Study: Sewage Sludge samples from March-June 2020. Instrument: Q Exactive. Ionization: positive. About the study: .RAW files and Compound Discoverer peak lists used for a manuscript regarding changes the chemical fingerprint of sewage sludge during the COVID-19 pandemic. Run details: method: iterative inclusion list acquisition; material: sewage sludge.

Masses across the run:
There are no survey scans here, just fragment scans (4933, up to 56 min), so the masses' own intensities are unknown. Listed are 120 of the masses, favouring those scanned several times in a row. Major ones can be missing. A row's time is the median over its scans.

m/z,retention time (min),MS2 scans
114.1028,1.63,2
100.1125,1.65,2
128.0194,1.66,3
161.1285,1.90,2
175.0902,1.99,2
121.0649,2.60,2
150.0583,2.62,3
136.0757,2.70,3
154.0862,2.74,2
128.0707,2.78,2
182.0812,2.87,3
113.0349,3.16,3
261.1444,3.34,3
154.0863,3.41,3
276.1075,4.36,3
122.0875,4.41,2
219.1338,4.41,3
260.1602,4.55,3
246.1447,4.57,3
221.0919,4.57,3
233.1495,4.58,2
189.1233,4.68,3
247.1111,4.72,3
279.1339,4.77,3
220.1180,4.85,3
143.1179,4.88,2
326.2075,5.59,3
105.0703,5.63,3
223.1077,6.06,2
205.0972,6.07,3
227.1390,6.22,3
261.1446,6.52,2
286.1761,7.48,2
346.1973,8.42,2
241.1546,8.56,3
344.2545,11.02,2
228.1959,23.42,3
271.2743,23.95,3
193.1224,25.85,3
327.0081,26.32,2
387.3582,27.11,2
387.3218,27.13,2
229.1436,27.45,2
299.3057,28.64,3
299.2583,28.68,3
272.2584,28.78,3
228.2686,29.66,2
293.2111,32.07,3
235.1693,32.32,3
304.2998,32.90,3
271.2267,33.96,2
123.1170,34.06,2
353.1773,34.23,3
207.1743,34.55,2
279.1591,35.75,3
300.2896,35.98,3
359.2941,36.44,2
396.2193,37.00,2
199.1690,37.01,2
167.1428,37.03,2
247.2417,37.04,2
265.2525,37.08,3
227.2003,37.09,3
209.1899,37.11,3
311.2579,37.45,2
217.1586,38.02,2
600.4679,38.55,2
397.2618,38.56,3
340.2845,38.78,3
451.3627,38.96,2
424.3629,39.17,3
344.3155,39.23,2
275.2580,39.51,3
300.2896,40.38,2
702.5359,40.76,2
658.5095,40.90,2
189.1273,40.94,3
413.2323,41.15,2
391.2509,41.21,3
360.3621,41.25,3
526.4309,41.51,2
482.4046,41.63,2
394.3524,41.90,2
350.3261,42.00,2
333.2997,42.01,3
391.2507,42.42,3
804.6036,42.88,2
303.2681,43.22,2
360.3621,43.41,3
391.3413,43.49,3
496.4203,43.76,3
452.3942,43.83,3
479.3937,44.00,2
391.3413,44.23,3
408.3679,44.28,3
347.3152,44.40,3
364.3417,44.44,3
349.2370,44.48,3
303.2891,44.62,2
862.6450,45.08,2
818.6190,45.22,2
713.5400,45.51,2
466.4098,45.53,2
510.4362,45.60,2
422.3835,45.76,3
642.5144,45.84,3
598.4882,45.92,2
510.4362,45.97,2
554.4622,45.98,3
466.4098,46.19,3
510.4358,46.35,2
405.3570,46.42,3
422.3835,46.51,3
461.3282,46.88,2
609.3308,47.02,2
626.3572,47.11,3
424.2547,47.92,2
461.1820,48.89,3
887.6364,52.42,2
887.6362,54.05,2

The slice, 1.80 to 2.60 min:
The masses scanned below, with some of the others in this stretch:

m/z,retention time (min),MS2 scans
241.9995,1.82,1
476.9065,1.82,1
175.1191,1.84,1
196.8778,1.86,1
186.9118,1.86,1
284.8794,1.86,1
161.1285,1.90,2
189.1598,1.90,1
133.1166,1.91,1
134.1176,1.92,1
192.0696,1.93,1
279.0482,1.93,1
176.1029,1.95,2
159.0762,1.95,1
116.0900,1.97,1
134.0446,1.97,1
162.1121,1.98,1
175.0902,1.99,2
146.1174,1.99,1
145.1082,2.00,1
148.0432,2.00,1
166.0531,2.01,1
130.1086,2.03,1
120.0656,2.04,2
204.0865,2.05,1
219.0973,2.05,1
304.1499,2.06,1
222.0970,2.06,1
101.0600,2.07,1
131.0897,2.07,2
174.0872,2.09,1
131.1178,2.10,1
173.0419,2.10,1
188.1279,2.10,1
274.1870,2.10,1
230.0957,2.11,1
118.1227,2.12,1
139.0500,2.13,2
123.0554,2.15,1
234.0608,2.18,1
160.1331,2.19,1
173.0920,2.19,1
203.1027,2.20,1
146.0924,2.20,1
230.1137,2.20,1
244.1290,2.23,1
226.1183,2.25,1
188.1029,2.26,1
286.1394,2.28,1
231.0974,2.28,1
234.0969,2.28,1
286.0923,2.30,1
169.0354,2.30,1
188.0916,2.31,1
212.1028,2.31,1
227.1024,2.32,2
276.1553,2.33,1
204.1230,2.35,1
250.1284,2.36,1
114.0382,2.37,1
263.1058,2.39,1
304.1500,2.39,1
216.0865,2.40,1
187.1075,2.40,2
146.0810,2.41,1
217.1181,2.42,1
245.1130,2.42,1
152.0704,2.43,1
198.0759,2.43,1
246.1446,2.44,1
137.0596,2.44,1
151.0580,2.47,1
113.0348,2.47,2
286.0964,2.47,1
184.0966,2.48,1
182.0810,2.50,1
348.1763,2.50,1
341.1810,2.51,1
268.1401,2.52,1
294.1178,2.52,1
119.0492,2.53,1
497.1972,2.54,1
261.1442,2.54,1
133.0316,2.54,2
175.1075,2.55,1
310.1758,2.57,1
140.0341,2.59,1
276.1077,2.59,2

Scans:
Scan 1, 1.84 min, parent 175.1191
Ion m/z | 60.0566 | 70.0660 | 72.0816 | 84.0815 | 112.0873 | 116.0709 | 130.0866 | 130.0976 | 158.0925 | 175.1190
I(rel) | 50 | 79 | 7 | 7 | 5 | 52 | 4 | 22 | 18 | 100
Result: Arginine, C6H14N4O2, [M+H]+, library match (level 2). SMILES N=C(N)NCCCC(N)C(=O)O.
Annotated peaks:
- 175.1190 precursor
- 158.0925 C6H12N3O2+ loss of NH3
- 130.0976 C5H12N3O+ loss of CH3NO
- 116.0709 C5H10NO2+ (piece *CCCC(N)C(=O)O)
- 112.0873 C5H10N3+ loss of CH5NO2
- 72.0816 C4H10N+
- 70.0660 C4H8N+

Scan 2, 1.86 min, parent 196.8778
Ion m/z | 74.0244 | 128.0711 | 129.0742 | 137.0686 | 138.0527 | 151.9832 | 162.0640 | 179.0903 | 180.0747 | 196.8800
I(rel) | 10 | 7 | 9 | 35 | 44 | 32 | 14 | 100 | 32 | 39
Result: No confident formula. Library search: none.

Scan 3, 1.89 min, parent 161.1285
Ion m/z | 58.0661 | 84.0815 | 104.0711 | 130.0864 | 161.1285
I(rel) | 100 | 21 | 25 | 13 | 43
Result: Composition C7H17N2O2+; not identified further. Class: Carboxylic acids and derivatives.
Annotated peaks:
- 161.1285 precursor
- 130.0864 C6H12NO2+ loss of CH5N
- 104.0711 C4H10NO2+ loss of C3H7N
- 84.0815 C5H10N+ loss of C2H7NO2
- 58.0661 C3H8N+

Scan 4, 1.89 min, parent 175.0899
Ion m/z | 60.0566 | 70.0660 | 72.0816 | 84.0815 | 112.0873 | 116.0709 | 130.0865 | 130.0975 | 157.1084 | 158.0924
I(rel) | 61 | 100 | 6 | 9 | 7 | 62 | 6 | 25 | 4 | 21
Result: Small ions: 112.0873 C5H10N3+, 84.0815 C5H10N+. No confident formula. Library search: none.

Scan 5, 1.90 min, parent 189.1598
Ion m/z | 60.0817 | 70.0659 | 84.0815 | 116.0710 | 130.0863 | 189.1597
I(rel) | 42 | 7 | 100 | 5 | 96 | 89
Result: Composition C9H21N2O2+; not identified further. Class: Carboxylic acids and derivatives.
Annotated peaks:
- 189.1597 precursor
- 130.0863 C6H12NO2+ loss of C3H9N
- 116.0710 C5H10NO2+ loss of C4H11N
- 84.0815 C5H10N+
- 70.0659 C4H8N+
- 60.0817 C3H10N+

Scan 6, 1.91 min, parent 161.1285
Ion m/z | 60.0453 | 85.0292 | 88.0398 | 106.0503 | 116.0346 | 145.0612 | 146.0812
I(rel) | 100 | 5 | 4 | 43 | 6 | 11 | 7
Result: Best ion formula, uncertain: C7H17N2O2+.
Annotated peaks:
- 88.0398 C3H6NO2+ loss of C4H11N
- 85.0292 C4H5O2+
- 60.0453 C2H6NO+

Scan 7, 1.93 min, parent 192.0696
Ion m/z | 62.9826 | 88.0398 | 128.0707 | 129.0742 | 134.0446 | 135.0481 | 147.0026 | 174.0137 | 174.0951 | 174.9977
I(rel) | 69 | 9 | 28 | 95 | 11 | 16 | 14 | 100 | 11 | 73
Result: Best ion formula, uncertain: C6H11N2O5+. What was isolated is the M+1 isotope of that ion.

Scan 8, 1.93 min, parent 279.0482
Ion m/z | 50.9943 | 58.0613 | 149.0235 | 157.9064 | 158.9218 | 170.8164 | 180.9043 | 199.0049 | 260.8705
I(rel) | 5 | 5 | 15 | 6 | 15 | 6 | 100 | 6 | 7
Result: Likely inorganic or metal-containing ion.

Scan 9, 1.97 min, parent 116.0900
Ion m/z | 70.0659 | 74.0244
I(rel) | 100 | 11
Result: Likely formula C5H10N2O ([M+H]+, ion C5H11N2O+). What was isolated is the M+1 isotope of that ion.

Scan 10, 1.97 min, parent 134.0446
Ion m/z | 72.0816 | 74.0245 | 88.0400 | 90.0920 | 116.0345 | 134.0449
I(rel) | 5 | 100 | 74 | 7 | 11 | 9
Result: [M+H]+ of C4H7NO4: Aspartic acid, NC(CC(=O)O)C(=O)O. Class: Carboxylic acids and derivatives.
Annotated peaks:
- 134.0449 precursor
- 116.0345 C4H6NO3+ loss of H2O
- 88.0400 C3H6NO2+ loss of CH2O2
- 74.0245 C2H4NO2+ loss of C2H4O2
Structure candidates for C4H7NO4 [M+H]+, most likely first:
- Aspartic acid, NC(CC(=O)O)C(=O)O: 0.97
- something else: 0.03

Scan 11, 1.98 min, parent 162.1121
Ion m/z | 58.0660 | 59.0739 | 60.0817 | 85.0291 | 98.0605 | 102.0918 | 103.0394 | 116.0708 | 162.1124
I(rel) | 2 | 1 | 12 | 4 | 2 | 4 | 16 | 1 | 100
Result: Composition C7H16NO3+; not identified further.
Annotated peaks:
- 162.1124 precursor
- 116.0708 C5H10NO2+ loss of C2H6O
- 103.0394 C4H7O3+ loss of C3H9N
- 102.0918 C5H12NO+ loss of C2H4O2
- 98.0605 C5H8NO+
- 85.0291 C4H5O2+
- 60.0817 C3H10N+
- 58.0660 C3H8N+

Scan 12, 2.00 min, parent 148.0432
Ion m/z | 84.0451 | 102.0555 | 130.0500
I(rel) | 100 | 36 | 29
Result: Composition C5H10NO2S+; not identified further. Class: Carboxylic acids and derivatives.
Annotated peaks:
- 102.0555 C4H8NO2+ loss of CH2S
- 84.0451 C4H6NO+ loss of CH4OS

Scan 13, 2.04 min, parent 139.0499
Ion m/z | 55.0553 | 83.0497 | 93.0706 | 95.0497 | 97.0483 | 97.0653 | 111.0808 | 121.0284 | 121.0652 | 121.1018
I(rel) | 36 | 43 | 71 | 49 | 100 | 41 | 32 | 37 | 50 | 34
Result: Small ions: 95.0497 C6H7O+, 83.0497 C5H7O+. No confident formula. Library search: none.

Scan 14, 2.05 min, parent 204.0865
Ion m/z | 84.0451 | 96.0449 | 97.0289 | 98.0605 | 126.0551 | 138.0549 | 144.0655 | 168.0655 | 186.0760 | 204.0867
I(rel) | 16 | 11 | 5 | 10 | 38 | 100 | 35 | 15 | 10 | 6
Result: Composition C8H14NO5+; not identified further. Class: Organooxygen compounds.
Annotated peaks:
- 204.0867 precursor
- 186.0760 C8H12NO4+ loss of H2O
- 168.0655 C8H10NO3+ loss of 2 H2O
- 144.0655 C6H10NO3+ loss of C2H4O2
- 138.0549 C7H8NO2+
- 126.0551 C6H8NO2+ loss of C2H6O3
- 98.0605 C5H8NO+
- 97.0289 C5H5O2+
- 96.0449 C5H6NO+
- 84.0451 C4H6NO+

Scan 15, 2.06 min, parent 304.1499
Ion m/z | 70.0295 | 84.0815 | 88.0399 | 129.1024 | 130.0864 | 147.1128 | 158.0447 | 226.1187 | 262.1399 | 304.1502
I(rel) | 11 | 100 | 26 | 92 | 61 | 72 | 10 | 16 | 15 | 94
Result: Likely formula C12H21N3O6 ([M+H]+, ion C12H22N3O6+).
Annotated peaks:
- 304.1502 precursor
- 262.1399 C10H20N3O5+ loss of C2H2O
- 226.1187 C10H16N3O3+ loss of C2H6O3
- 158.0447 C6H8NO4+
- 147.1128 C6H15N2O2+
- 130.0864 C6H12NO2+
- 129.1024 C6H13N2O+
- 88.0399 C3H6NO2+
- 84.0815 C5H10N+
- 70.0295 C3H4NO+

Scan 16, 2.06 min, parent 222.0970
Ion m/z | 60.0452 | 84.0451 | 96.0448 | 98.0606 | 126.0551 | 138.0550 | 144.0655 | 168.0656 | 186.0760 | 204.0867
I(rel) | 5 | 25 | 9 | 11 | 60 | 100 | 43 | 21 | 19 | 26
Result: Putatively N-acetylglucosamine (C8H15NO6, [M+H]+): CC(O)=NC1C(O)OC(CO)C(O)C1O Could also be N-Acetyl-D-Mannosamine (CC(O)=NC(C=O)C(O)C(O)C(O)CO).
Annotated peaks:
- 204.0867 C8H14NO5+ loss of H2O
- 186.0760 C8H12NO4+ loss of 2 H2O
- 168.0656 C8H10NO3+ loss of 3 H2O
- 144.0655 C6H10NO3+ loss of C2H6O3
- 138.0550 C7H8NO2+
- 126.0551 C6H8NO2+
- 98.0606 C5H8NO+
- 96.0448 C5H6NO+
- 84.0451 C4H6NO+
- 60.0452 C2H6NO+

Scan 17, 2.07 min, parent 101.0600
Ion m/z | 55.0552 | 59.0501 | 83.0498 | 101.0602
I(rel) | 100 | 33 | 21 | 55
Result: Likely formula C5H8O2 ([M+H]+, ion C5H9O2+).
Annotated peaks:
- 101.0602 precursor
- 83.0498 C5H7O+ loss of H2O
- 59.0501 C3H7O+ loss of C2H2O
- 55.0552 C4H7+ loss of CH2O2
Structure candidates for C5H8O2 [M+H]+, most likely first:
- 5-valerolactone, O=C1CCCCO1: 0.33
- Gamma-Valerolactone, CC1CCC(=O)O1: 0.05
- something else: 0.62

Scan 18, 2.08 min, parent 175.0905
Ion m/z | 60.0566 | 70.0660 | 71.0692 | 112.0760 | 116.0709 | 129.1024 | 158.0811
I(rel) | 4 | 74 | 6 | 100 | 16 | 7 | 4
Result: Best ion formula, uncertain: C6H12N3O3+. What was isolated is the M+1 isotope of that ion.

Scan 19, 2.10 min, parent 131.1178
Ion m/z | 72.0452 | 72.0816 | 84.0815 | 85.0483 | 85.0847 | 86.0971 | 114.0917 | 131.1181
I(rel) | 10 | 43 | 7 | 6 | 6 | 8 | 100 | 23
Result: Putatively N-acetylputrescine (C6H14N2O, [M+H]+): C(N)CCCNC(C)=O Isomers are not excluded. Class: Carboximidic acids and derivatives.
Annotated peaks:
- 131.1181 precursor
- 114.0917 C6H12NO+ loss of NH3
- 86.0971 C5H12N+ loss of CH3NO
- 84.0815 C5H10N+ loss of CH5NO
- 72.0816 C4H10N+ (piece *CCCCN)
- 72.0452 C3H6NO+ loss of C3H9N

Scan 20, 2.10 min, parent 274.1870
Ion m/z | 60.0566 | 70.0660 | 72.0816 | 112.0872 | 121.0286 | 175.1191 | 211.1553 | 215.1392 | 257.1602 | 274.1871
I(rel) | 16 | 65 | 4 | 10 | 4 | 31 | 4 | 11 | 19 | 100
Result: Likely formula C11H23N5O3 ([M+H]+, ion C11H24N5O3+). Class: Carboxylic acids and derivatives.
Annotated peaks:
- 274.1871 precursor
- 215.1392 C10H19N2O3+ loss of CH5N3
- 211.1553 C10H19N4O+ loss of CH5NO2
- 175.1191 C6H15N4O2+ loss of C5H9NO
- 121.0286 C7H5O2+
- 112.0872 C5H10N3+
- 72.0816 C4H10N+
- 70.0660 C4H8N+
Structure candidates for C11H23N5O3 [M+H]+, most likely first:
- Arg-Val, CC(C)C(NC(=O)C(N)CCCNC(=N)N)C(=O)O: 0.20
- something else: 0.80

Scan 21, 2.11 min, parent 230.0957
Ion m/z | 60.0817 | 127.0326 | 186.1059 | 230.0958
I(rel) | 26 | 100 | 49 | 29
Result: [M+H]+, C9H15N3O2S, C[N+](C)(C)C(Cc1c[nH]c(=S)[nH]1)C(=O)[O-], Ergothioneine [level 2] Isomers are not excluded. Belongs to Organic acids and derivatives / Carboxylic acids and derivatives.
Annotated peaks:
- 230.0958 precursor
- 186.1059 C8H16N3S+ loss of CO2
- 127.0326 C5H7N2S+
- 60.0817 C3H10N+ protonated trimethylamine

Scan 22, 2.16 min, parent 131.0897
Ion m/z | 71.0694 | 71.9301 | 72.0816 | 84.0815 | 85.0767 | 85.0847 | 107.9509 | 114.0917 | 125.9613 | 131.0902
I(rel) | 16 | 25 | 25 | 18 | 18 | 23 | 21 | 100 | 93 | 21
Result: Best ion formula, uncertain: C6H12NO2+. What was isolated is the M+1 isotope of that ion.

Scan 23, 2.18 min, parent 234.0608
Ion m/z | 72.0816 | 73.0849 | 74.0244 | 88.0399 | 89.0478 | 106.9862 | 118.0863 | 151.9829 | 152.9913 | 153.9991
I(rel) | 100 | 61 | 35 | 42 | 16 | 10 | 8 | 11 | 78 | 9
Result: Best ion formula, uncertain: C8H12NO7+. The call may need more than this one scan.
Annotated peaks:
- 153.9991 C2H4NO7+ loss of C6H8
- 151.9829 C2H2NO7+ loss of C6H10
- 118.0863 C5H12NO2+
- 88.0399 C3H6NO2+
- 74.0244 C2H4NO2+
- 72.0816 C4H10N+

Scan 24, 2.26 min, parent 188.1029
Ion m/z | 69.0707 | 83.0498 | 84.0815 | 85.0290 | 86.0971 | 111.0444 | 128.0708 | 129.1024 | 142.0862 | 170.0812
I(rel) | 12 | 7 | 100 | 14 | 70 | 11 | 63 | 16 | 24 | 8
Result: Likely formula C7H13N3O3 ([M+H]+, ion C7H14N3O3+).
Annotated peaks:
- 129.1024 C6H13N2O+ loss of CHNO2
- 128.0708 C6H10NO2+ loss of CH4N2O
- 111.0444 C6H7O2+ loss of CH7N3O
- 86.0971 C5H12N+
- 85.0290 C4H5O2+
- 84.0815 C5H10N+
- 83.0498 C5H7O+
- 69.0707 C5H9+

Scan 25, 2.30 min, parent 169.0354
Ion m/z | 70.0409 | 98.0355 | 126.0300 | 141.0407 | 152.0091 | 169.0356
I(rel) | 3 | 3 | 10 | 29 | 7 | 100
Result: Neutral formula C5H4N4O3 ([M+H]+); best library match Uric acid, SMILES O=c1[nH]c(=O)c2[nH]c(=O)[nH]c2[nH]1. Belongs to Organoheterocyclic compounds / Imidazopyrimidines.
Annotated peaks:
- 169.0356 precursor
- 141.0407 C4H5N4O2+ loss of CO
- 126.0300 C4H4N3O2+ loss of HNCO
- 98.0355 C3H4N3O+ loss of C2HNO2

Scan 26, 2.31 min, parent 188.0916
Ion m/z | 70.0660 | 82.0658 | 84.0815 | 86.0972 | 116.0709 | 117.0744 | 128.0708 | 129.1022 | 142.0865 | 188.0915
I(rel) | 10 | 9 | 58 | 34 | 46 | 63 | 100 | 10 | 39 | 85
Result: Composition C8H14NO4+; not identified further.
Annotated peaks:
- 188.0915 precursor
- 142.0865 C7H12NO2+ loss of CH2O2
- 128.0708 C6H10NO2+ loss of C2H4O2
- 116.0709 C5H10NO2+ loss of C3H4O2
- 86.0972 C5H12N+
- 84.0815 C5H10N+
- 82.0658 C5H8N+
- 70.0660 C4H8N+

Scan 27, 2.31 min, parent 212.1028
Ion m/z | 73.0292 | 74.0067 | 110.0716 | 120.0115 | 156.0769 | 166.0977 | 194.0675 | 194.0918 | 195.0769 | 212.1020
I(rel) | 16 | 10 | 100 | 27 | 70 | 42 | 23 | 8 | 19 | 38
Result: Likely formula C9H13N3O3 ([M+H]+, ion C9H14N3O3+). Class: Carboxylic acids and derivatives.
Annotated peaks:
- 212.1020 precursor
- 195.0769 C9H11N2O3+ loss of NH3
- 166.0977 C8H12N3O+ loss of CH2O2
- 156.0769 C6H10N3O2+ loss of C3H4O
- 110.0716 C5H8N3+
- 73.0292 C3H5O2+

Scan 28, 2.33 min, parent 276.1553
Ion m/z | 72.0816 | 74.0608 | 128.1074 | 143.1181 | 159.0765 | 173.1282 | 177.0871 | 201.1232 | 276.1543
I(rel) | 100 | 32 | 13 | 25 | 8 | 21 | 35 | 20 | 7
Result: Likely formula C11H21N3O5 ([M+H]+, ion C11H22N3O5+). Class: Carboxylic acids and derivatives.
Annotated peaks:
- 276.1543 precursor
- 201.1232 C9H17N2O3+ loss of C2H5NO2
- 177.0871 C6H13N2O4+ loss of C5H9NO
- 173.1282 C8H17N2O2+
- 159.0765 C6H11N2O3+
- 143.1181 C7H15N2O+
- 128.1074 C7H14NO+
- 74.0608 C3H8NO+
- 72.0816 C4H10N+
Structure candidates for C11H21N3O5 [M+H]+, most likely first:
- Val-Thr-Gly, CC(C)C(N)C(=O)NC(C(=O)NCC(=O)O)C(C)O: 0.44
- something else: 0.56

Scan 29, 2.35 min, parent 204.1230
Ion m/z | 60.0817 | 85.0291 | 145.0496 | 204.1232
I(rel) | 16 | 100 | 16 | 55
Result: Composition C9H18NO4+; not identified further. Class: Carboxylic acids and derivatives.
Annotated peaks:
- 204.1232 precursor
- 145.0496 C6H9O4+ loss of C3H9N
- 85.0291 C4H5O2+
- 60.0817 C3H10N+

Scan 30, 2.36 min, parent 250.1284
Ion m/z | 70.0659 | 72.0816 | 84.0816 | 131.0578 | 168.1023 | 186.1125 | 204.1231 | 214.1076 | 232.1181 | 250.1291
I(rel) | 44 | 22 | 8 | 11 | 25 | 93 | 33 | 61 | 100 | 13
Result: Likely formula C10H19NO6 ([M+H]+, ion C10H20NO6+). Class: Carboxylic acids and derivatives.
Annotated peaks:
- 250.1291 precursor
- 232.1181 C10H18NO5+ loss of H2O
- 214.1076 C10H16NO4+ loss of 2 H2O
- 204.1231 C9H18NO4+ loss of CH2O2
- 186.1125 C9H16NO3+ loss of CH2O2 + H2O
- 168.1023 C9H14NO2+
- 84.0816 C5H10N+
- 72.0816 C4H10N+
- 70.0659 C4H8N+
Structure candidates for C10H19NO6 [M+H]+, most likely first:
- CC(C)C(NCC1(O)OCC(O)C1O)C(=O)O (in silico): 0.14
- CC(C)C(NCC(=O)C(O)C(O)CO)C(=O)O: 0.13
- O=C(O)CCCCNCC1(O)OCC(O)C1O: 0.04
- something else: 0.69

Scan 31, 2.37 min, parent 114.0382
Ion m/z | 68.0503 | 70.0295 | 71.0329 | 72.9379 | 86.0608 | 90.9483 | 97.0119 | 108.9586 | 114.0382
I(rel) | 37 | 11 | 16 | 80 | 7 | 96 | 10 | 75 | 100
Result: Losses from the precursor: NH3 to 97.0119, HNCO to 71.0329. No confident formula. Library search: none.

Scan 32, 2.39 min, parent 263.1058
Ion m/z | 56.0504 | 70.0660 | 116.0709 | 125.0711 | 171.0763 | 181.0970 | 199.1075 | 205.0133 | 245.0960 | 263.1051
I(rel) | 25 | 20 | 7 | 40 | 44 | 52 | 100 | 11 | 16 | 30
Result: Likely formula C10H18N2O4S ([M+H]+, ion C10H19N2O4S+).
Annotated peaks:
- 263.1051 precursor
- 245.0960 C10H17N2O3S+ loss of H2O
- 199.1075 C9H15N2O3+ loss of CH4OS
- 181.0970 C9H13N2O2+
- 171.0763 C7H11N2O3+ loss of C3H8OS
- 125.0711 C6H9N2O+
- 116.0709 C5H10NO2+
- 70.0660 C4H8N+
- 56.0504 C3H6N+
Structure candidates for C10H18N2O4S [M+H]+, most likely first:
- CS(=O)CCC(N)C(=O)N1CCCC1C(=O)O (in silico): 0.17
- something else: 0.83

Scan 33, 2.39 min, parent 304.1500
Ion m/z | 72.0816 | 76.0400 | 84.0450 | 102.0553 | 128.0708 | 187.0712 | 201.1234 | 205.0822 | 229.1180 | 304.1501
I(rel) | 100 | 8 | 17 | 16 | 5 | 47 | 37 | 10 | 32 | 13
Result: Tentatively Val-Glu-Gly, CC(C)C(N)C(=O)NC(CCC(=O)O)C(=O)NCC(=O)O or a related isomer (C12H21N3O6, [M+H]+).
Annotated peaks:
- 304.1501 precursor
- 205.0822 C7H13N2O5+ loss of C5H9NO
- 201.1234 C9H17N2O3+
- 187.0712 C7H11N2O4+
- 128.0708 C6H10NO2+
- 102.0553 C4H8NO2+
- 84.0450 C4H6NO+
- 76.0400 C2H6NO2+
- 72.0816 C4H10N+

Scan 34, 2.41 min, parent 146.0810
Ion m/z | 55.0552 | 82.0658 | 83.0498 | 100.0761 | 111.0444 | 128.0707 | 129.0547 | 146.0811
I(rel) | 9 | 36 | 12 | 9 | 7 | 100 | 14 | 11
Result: Likely formula C6H11NO3 ([M+H]+, ion C6H12NO3+).
Annotated peaks:
- 146.0811 precursor
- 129.0547 C6H9O3+ loss of NH3
- 128.0707 C6H10NO2+ loss of H2O
- 111.0444 C6H7O2+ loss of H2O + NH3
- 100.0761 C5H10NO+ loss of CH2O2
- 83.0498 C5H7O+ loss of CH5NO2
- 82.0658 C5H8N+ loss of CH2O2 + H2O
- 55.0552 C4H7+ loss of C2H5NO3
Structure candidates for C6H11NO3 [M+H]+, most likely first:
- 5-oxo-norleucine, CC(=O)CCC(N)C(=O)O: 0.10
- Allysine, NC(CCCC=O)C(=O)O: 0.05
- something else: 0.85

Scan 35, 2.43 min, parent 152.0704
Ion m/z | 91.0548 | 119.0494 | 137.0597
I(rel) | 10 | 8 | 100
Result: Composition C8H10NO2+; not identified further. Possibly formed in the source.

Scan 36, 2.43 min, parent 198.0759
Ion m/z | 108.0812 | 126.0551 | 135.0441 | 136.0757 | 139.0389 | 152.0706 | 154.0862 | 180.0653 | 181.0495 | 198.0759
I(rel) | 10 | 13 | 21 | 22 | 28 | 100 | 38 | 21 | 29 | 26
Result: Tentatively dopa, NC(Cc1ccc(O)c(O)c1)C(=O)O or a related isomer (C9H11NO4, [M+H]+).
Annotated peaks:
- 198.0759 precursor
- 181.0495 C9H9O4+ loss of NH3
- 180.0653 C9H10NO3+ loss of H2O
- 154.0862 C8H12NO2+ loss of CO2
- 152.0706 C8H10NO2+ loss of CH2O2
- 139.0389 C7H7O3+ loss of C2H5NO
- 136.0757 C8H10NO+ loss of CH2O3
- 135.0441 C8H7O2+ loss of CH5NO2
- 126.0551 C6H8NO2+ loss of C3H4O2
- 108.0812 C7H10N+ loss of C2H2O4
Structure candidates for C9H11NO4 [M+H]+, most likely first:
- dopa, NC(Cc1ccc(O)c(O)c1)C(=O)O: 0.45
- something else: 0.55

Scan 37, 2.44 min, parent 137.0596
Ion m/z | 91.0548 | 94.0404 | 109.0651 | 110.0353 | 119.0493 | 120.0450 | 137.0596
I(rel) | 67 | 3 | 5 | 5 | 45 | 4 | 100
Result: Composition C8H9O2+; not identified further.
Annotated peaks:
- 137.0596 precursor
- 119.0493 C8H7O+ loss of H2O
- 109.0651 C7H9O+ loss of CO
- 91.0548 C7H7+ loss of CH2O2

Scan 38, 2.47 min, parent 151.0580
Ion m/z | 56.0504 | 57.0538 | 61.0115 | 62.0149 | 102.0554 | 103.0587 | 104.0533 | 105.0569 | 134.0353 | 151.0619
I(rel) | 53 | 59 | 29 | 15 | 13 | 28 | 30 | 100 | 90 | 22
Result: No confident formula. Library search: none.

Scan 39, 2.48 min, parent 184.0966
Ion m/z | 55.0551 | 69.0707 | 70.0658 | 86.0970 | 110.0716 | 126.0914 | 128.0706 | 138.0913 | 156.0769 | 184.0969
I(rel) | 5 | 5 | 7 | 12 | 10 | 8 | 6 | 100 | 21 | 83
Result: Composition C9H14NO3+; not identified further. Class: Carboxylic acids and derivatives.
Annotated peaks:
- 184.0969 precursor
- 138.0913 C8H12NO+ loss of CH2O2
- 128.0706 C6H10NO2+ loss of C3H4O
- 126.0914 C7H12NO+ loss of C2H2O2
- 86.0970 C5H12N+ loss of C4H2O3
- 70.0658 C4H8N+
- 69.0707 C5H9+
- 55.0551 C4H7+

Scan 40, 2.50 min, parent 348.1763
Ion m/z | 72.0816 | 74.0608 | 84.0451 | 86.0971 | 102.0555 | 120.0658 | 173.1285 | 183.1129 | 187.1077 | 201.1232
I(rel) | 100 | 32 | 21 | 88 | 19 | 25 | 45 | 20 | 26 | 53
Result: Likely formula C14H25N3O7 ([M+H]+, ion C14H26N3O7+). Class: Polypeptides.
Annotated peaks:
- 201.1232 C9H17N2O3+
- 187.1077 C8H15N2O3+
- 183.1129 C9H15N2O2+
- 173.1285 C8H17N2O2+
- 120.0658 C4H10NO3+
- 102.0555 C4H8NO2+
- 86.0971 C5H12N+
- 84.0451 C4H6NO+
- 74.0608 C3H8NO+
- 72.0816 C4H10N+

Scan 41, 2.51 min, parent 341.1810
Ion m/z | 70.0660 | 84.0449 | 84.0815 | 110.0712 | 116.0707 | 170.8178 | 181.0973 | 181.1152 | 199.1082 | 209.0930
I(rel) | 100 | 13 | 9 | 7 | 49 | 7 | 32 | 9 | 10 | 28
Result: Small ions: 116.0707 C5H10NO2+, 110.0712 C5H8N3+, 84.0815 C5H10N+, 84.0449 C4H6NO+. No confident formula. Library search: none.

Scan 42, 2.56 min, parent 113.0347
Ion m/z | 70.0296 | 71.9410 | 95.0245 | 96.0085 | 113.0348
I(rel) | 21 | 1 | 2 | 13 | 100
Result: Likely Uracil, O=c1cc[nH]c(=O)[nH]1 (C4H4N2O2, [M+H]+). Class: Diazines.
Annotated peaks:
- 113.0348 precursor
- 96.0085 C4H2NO2+ loss of NH3
- 95.0245 C4H3N2O+ loss of H2O
- 70.0296 C3H4NO+ loss of HNCO
Structure candidates for C4H4N2O2 [M+H]+, most likely first:
- Uracil, O=c1cc[nH]c(=O)[nH]1: 0.79
- something else: 0.21

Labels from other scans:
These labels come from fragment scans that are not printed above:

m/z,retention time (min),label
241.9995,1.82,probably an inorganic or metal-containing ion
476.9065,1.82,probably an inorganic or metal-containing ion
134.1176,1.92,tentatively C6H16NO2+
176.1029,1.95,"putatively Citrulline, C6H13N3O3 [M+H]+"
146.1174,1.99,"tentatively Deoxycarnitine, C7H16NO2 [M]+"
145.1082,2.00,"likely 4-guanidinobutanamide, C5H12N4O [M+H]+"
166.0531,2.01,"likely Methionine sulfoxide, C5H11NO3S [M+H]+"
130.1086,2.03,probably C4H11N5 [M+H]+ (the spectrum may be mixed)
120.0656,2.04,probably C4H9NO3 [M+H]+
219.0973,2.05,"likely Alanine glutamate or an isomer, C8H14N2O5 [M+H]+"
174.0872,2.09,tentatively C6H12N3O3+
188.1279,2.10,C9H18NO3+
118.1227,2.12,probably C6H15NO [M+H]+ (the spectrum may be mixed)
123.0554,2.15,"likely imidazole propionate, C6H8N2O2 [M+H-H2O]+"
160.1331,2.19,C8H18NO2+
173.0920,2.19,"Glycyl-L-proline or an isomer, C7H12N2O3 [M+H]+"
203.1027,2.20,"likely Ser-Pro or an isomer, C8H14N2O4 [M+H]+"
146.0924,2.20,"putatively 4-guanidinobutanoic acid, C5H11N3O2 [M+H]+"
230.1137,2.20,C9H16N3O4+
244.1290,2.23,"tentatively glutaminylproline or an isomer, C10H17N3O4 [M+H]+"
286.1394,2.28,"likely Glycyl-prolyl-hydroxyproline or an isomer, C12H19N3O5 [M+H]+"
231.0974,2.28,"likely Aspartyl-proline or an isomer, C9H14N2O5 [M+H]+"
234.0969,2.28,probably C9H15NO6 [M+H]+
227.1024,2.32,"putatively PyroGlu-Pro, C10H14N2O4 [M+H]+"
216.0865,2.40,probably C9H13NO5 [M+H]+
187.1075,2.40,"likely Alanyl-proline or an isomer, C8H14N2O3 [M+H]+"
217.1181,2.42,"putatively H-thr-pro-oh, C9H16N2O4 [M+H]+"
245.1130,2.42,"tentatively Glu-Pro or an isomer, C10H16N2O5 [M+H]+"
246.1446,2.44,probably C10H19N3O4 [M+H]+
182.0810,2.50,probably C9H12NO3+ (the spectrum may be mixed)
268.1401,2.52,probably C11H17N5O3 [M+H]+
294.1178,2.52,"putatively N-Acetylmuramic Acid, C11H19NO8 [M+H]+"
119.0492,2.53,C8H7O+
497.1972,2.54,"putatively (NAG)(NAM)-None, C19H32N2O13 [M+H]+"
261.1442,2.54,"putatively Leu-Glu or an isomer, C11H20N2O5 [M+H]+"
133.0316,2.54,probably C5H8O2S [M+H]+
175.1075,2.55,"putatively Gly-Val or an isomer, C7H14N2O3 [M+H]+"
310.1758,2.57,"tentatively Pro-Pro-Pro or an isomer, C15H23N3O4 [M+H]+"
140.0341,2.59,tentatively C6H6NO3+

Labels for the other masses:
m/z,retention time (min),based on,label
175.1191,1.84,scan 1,"putatively Arginine, C6H14N4O2 [M+H]+"
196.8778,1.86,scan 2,unknown
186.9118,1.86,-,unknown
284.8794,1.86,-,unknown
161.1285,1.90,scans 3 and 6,C7H17N2O2+
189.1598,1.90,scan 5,C9H21N2O2+
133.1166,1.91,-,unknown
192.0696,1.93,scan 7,perhaps an isotope peak of C6H11N2O5+
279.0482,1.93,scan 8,probably an inorganic or metal-containing ion
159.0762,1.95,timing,probably [M+H-NH3]+ of the molecule that gives 176.1029 (putatively Citrulline)
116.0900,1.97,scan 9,perhaps an isotope peak of C5H11N2O+
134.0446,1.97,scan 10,"Aspartic acid, C4H7NO4 [M+H]+"
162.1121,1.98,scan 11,C7H16NO3+
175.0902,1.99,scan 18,perhaps an isotope peak of C6H12N3O3+
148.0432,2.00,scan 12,C5H10NO2S+
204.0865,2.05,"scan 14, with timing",probably [M+H-H2O]+ of the molecule that gives 222.0970 (putatively N-acetylglucosamine or an isomer)
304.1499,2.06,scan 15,probably C12H21N3O6 [M+H]+
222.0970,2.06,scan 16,"putatively N-acetylglucosamine or an isomer, C8H15NO6 [M+H]+"
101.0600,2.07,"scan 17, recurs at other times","probably C5H8O2 [M+H]+ (perhaps background, or a peak's tail)"
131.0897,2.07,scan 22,perhaps an isotope peak of C6H12NO2+
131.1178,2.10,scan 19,"putatively N-acetylputrescine, C6H14N2O [M+H]+"
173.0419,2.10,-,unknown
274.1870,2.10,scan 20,probably C11H23N5O3 [M+H]+
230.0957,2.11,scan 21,"putatively Ergothioneine, C9H15N3O2S [M+H]+"
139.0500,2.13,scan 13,unknown
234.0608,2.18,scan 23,tentatively C8H12NO7+
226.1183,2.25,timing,probably [M+H-H2O]+ of the molecule that gives 244.1290 (tentatively glutaminylproline or an isomer)
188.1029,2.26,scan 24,probably C7H13N3O3 [M+H]+
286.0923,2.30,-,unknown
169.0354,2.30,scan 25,"putatively Uric acid, C5H4N4O3 [M+H]+"
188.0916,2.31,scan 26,C8H14NO4+
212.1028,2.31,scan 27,probably C9H13N3O3 [M+H]+
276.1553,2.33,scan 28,probably C11H21N3O5 [M+H]+
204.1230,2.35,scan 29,C9H18NO4+
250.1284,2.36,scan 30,probably C10H19NO6 [M+H]+
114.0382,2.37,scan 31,unknown
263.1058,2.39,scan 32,probably C10H18N2O4S [M+H]+
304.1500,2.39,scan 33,"tentatively Val-Glu-Gly or an isomer, C12H21N3O6 [M+H]+"
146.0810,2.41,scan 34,probably C6H11NO3 [M+H]+
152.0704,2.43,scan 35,probably C8H10NO2+
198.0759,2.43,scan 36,"tentatively dopa or an isomer, C9H11NO4 [M+H]+"
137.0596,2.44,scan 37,C8H9O2+
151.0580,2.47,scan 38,unknown
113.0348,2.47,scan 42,"likely Uracil, C4H4N2O2 [M+H]+"
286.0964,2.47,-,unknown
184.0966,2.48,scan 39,C9H14NO3+
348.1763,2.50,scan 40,probably C14H25N3O7 [M+H]+
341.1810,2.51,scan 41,unknown
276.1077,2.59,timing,probably [M+H-H2O]+ of the molecule that gives 294.1178 (putatively N-Acetylmuramic Acid)

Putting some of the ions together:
- At 1.95 min, 2 masses probably come from one molecule, putatively Citrulline (C6H13N3O3): 176.1029 [M+H]+ and 159.0762 [M+H-NH3]+.
- At 2.06 min, 2 masses probably come from one molecule, putatively N-acetylglucosamine or an isomer (C8H15NO6): 222.0970 [M+H]+ and 204.0865 [M+H-H2O]+.
- At 2.23 min, 2 masses probably come from one molecule, tentatively glutaminylproline or an isomer (C10H17N3O4): 244.1290 [M+H]+ and 226.1183 [M+H-H2O]+.
- At 2.52 min, 2 masses probably come from one molecule, putatively N-Acetylmuramic Acid (C11H19NO8): 294.1178 [M+H]+ and 276.1077 [M+H-H2O]+.